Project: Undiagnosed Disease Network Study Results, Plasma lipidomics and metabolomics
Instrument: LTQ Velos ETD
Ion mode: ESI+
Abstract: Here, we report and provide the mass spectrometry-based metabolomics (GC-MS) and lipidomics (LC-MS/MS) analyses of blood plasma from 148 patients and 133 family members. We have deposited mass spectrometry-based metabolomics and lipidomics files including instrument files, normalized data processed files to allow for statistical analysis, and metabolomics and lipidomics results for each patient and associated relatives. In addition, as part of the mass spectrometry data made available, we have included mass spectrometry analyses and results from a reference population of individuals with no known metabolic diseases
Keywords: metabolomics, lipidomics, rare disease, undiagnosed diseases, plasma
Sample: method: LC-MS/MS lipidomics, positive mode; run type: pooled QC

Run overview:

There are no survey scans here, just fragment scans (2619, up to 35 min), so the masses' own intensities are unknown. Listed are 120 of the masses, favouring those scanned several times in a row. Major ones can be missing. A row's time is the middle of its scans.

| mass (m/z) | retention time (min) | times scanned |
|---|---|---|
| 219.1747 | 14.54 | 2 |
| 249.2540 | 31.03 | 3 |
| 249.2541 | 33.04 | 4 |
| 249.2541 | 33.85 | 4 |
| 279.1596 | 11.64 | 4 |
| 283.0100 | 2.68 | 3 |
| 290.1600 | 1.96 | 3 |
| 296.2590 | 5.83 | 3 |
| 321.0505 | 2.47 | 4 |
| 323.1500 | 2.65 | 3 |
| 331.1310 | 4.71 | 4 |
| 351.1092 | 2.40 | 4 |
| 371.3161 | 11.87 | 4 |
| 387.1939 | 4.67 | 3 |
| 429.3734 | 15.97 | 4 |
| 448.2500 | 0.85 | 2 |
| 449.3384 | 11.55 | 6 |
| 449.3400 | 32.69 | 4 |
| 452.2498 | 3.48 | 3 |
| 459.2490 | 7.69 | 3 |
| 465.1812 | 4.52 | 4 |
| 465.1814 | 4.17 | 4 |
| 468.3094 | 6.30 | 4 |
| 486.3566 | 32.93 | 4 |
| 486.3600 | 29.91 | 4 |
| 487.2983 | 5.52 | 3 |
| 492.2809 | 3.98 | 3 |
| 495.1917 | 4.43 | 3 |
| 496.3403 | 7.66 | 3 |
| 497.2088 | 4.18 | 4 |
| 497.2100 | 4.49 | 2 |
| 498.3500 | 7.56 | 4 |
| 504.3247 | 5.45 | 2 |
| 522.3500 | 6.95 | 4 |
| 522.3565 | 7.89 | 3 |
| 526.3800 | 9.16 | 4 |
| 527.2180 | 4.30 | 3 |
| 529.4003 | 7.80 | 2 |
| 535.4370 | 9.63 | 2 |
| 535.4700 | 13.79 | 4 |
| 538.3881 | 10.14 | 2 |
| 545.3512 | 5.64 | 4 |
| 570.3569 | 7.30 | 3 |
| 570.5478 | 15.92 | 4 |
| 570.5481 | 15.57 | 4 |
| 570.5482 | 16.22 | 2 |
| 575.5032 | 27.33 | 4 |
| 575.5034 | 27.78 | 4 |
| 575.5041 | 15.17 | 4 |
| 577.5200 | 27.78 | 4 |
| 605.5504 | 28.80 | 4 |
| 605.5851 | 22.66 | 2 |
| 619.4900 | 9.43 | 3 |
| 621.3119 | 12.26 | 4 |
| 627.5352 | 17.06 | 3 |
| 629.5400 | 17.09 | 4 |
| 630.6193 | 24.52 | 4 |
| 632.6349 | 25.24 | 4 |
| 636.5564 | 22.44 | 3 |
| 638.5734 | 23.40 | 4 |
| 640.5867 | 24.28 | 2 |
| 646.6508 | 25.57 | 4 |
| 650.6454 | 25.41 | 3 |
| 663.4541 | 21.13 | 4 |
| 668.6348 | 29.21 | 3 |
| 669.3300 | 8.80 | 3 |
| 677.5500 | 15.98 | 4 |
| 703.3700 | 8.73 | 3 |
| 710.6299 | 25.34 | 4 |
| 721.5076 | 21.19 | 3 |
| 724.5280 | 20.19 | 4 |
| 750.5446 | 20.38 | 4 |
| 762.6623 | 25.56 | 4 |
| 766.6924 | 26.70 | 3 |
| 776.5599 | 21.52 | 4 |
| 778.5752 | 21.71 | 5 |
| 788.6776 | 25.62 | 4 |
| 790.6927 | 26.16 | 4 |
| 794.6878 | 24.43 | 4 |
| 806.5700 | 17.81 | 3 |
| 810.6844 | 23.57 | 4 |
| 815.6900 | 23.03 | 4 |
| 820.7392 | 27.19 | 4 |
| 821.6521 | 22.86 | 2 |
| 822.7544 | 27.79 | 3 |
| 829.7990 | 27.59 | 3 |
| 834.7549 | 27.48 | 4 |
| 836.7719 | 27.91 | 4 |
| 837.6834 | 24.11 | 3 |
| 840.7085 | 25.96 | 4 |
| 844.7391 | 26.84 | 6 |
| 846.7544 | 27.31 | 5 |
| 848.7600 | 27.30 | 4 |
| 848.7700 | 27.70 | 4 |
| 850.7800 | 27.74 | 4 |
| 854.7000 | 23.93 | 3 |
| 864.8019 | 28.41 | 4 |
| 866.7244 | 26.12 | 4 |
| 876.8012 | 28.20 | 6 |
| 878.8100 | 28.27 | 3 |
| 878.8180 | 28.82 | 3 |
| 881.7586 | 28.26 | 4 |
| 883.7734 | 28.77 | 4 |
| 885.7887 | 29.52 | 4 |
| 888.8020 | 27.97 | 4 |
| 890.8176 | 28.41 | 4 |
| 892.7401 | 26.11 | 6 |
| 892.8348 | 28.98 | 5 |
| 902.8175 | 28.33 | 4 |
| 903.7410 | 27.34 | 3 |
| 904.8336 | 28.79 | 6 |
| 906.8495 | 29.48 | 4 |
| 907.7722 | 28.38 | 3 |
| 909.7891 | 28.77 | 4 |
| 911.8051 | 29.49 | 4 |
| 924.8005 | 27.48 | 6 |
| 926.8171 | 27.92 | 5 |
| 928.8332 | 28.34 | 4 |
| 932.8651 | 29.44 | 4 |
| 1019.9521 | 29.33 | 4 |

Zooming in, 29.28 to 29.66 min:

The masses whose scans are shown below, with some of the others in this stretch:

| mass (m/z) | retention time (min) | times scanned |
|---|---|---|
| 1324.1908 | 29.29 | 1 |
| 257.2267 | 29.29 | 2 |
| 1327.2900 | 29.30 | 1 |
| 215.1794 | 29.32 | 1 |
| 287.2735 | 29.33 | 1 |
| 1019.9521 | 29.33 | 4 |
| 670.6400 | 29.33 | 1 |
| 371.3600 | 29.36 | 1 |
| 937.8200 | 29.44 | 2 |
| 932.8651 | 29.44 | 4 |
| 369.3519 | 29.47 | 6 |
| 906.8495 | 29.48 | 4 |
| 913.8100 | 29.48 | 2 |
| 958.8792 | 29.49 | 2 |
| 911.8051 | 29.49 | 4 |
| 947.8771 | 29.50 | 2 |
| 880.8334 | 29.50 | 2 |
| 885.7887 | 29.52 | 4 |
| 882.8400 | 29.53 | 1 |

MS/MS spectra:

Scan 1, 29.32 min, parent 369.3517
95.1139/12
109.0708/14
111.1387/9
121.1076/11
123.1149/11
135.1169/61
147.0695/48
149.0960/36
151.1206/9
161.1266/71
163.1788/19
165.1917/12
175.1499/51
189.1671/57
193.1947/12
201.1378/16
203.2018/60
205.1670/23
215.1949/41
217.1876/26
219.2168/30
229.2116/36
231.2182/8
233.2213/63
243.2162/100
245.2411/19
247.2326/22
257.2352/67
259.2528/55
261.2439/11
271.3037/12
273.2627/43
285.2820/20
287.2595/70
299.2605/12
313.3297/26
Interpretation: Ion formula probably C27H45+. A better scan would help confirm this. Some main peaks are unassigned, so the spectrum may be mixed.

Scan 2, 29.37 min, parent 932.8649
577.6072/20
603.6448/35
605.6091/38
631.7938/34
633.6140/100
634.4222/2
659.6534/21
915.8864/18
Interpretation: Ion formula probably C59H114NO6+.

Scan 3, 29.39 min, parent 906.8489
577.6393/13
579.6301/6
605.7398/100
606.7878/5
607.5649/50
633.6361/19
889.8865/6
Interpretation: Ion formula probably C57H112NO6+.

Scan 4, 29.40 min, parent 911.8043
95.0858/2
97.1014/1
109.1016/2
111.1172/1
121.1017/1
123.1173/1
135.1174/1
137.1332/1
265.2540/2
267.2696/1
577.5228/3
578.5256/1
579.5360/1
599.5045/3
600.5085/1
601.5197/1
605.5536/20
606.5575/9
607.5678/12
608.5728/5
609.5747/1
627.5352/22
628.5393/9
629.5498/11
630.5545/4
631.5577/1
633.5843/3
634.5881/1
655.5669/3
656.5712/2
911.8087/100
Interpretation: Ion C57H108NaO6+, likely [M+Na]+ of C57H108O6; structure open. (p = 0.87). Likely class: Glycerolipids.
Fragment ions:
95.0858: C7H11+
97.1014: C7H13+
109.1016: C8H13+
123.1173: C9H15+
265.2540: C18H33O+
267.2696: C18H35O+
577.5228: C37H69O4+
599.5045: C37H68NaO4+
605.5536: C39H73O4+
627.5352: C39H72NaO4+
633.5843: C41H77O4+
655.5669: C41H76NaO4+
911.8087: precursor

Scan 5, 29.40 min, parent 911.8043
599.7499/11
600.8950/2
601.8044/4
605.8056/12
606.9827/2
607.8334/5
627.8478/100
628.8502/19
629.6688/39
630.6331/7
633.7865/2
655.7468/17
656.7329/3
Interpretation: Ion formula C57H108NaO6+; adduct and structure open. A better scan would help confirm this.

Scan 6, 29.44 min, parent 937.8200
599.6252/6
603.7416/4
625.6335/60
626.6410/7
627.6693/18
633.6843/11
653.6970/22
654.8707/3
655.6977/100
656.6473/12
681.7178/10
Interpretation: Ion formula C59H110NaO6+; adduct and structure open. A better scan would help confirm this.

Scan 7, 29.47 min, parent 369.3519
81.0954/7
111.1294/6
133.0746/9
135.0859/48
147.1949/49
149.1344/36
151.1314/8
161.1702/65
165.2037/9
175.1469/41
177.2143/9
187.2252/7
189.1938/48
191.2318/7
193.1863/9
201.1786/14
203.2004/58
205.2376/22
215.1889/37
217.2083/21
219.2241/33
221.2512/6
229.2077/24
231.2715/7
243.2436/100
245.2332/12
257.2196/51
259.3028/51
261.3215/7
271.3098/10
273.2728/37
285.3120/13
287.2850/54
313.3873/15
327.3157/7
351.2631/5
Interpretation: Ion formula probably C27H45+. A better scan would help confirm this. Some main peaks are unassigned, so the spectrum may be mixed.

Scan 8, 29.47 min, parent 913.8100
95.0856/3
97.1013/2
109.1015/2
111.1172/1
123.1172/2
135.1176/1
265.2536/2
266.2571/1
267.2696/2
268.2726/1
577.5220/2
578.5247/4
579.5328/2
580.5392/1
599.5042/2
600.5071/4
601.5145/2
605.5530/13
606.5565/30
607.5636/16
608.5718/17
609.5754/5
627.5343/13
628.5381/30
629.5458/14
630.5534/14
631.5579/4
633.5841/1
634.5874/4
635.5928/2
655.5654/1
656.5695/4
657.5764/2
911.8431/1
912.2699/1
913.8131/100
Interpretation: Ion formula probably C57H108NaO6+.

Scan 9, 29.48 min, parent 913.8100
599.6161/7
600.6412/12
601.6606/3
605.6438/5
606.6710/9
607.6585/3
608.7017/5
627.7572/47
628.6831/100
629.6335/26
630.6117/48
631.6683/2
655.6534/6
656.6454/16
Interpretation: Ion formula probably C57H108NaO6+. What was isolated is the M+2 isotope of that ion.

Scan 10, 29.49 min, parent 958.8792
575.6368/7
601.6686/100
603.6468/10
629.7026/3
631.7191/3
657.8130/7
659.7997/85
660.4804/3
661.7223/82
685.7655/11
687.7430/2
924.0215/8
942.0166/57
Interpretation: Ion C61H116NO6+, likely [M+NH4]+ of C61H112O6; structure open. (p = 0.73).
Fragment ions:
601.6686: C43H85+
603.6468: C42H83O+
661.7223: C46H93O+

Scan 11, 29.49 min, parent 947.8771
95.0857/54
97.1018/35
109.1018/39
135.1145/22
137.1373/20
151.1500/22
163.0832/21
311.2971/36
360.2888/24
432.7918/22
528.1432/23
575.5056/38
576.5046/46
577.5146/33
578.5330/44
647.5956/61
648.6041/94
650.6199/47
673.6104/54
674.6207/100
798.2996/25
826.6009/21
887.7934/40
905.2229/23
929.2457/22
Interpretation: Ion formula probably C59H115N2O6+. A better scan would help confirm this. (p = 0.74).
Fragment ions:
95.0857: C7H11+
97.1018: C7H13+
109.1018: C8H13+
360.2888: C23H38NO2+
575.5056: C37H67O4+
577.5146: C32H69N2O6+
887.7934: C56H105NO6+•

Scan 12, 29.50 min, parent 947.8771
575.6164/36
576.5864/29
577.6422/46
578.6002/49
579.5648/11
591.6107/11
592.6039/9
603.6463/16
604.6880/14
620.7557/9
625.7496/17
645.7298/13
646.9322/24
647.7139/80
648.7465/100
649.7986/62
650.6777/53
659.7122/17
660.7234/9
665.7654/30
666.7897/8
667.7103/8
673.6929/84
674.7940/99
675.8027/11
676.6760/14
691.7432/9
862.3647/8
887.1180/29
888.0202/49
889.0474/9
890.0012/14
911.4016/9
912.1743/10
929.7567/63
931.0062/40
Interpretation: Ion formula probably C59H115N2O6+. A better scan would help confirm this.

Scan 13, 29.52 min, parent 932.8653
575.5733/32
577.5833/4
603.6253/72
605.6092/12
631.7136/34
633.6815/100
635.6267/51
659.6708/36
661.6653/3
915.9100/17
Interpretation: Ion formula probably C59H114NO6+. (p = 0.80).
Fragment ions:
631.7136: C45H91+
659.6708: C45H87O2+

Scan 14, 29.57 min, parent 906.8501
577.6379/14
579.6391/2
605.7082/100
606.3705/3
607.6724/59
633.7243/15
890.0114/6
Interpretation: Comes out with scan 4, and together they fit one molecule, C57H108O6, as [M+Na]+ there and [M+NH4]+ here. That would make the ion C57H112NO6+.

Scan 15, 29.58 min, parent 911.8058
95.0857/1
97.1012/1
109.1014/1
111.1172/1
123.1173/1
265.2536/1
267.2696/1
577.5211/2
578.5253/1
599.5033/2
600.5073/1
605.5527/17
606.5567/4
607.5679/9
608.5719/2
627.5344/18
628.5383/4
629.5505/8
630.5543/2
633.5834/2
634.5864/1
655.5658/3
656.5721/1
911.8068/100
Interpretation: Ion C57H108NaO6+, likely [M+Na]+ of C57H108O6; structure open. (p = 0.87).
Fragment ions:
95.0857: C7H11+
97.1012: C7H13+
109.1014: C8H13+
123.1173: C9H15+
265.2536: C18H33O+
267.2696: C18H35O+
599.5033: C37H68NaO4+
605.5527: C39H73O4+
627.5344: C39H72NaO4+
655.5658: C41H76NaO4+
911.8068: precursor

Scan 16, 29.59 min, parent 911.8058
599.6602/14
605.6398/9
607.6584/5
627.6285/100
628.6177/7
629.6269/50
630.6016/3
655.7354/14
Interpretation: Ion C57H108NaO6+, likely [M+Na]+ of C57H108O6; structure open. A better scan would help confirm this. (p = 0.81).
Fragment ions:
627.6285: C40H83O4+
629.6269: C43H81O2+

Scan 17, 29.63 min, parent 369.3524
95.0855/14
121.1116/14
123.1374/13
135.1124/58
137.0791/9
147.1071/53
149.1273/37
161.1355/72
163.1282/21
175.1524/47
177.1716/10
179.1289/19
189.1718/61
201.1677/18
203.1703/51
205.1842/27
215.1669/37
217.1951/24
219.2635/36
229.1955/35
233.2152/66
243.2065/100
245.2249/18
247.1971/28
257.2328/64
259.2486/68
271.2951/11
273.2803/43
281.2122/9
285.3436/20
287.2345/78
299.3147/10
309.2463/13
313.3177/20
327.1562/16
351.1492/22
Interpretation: Ion formula probably C27H45+. A better scan would help confirm this. Some main peaks are unassigned, so the spectrum may be mixed.

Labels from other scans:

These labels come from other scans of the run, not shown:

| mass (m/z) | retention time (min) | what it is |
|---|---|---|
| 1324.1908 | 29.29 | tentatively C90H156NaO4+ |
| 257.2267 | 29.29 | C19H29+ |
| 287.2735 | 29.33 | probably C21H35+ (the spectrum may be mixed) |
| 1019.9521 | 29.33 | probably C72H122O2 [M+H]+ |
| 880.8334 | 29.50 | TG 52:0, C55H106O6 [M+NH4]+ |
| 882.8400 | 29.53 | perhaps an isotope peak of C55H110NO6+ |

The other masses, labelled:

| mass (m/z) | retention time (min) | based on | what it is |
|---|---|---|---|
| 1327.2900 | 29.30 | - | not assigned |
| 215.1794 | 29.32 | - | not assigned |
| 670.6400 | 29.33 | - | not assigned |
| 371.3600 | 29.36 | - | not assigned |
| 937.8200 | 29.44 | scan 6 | probably C59H110NaO6+ |
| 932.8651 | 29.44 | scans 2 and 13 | tentatively C59H114NO6+ |
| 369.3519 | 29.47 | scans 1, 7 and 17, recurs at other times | tentatively C27H45+ (the spectrum may be mixed) (perhaps background, or a peak's tail) |
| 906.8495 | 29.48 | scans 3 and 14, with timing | probably [M+NH4]+ of the molecule that gives 911.8051 (C57H108O6) |
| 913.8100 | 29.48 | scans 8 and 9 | perhaps an isotope peak of C57H108NaO6+ |
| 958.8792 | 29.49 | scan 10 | probably C61H112O6 [M+NH4]+ |
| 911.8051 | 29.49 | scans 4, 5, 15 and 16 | probably C57H108O6 [M+Na]+ |
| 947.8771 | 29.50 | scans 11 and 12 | tentatively C59H115N2O6+ |
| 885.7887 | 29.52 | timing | probably [M+Na]+ of the molecule that gives 880.8334 (TG 52:0) |

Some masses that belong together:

- At 29.49 min, 2 masses probably come from one molecule, C57H108O6: 911.8051 [M+Na]+ and 906.8495 [M+NH4]+.
- At 29.50 min, 2 masses probably come from one molecule, TG 52:0 (C55H106O6): 880.8334 [M+NH4]+ and 885.7887 [M+Na]+.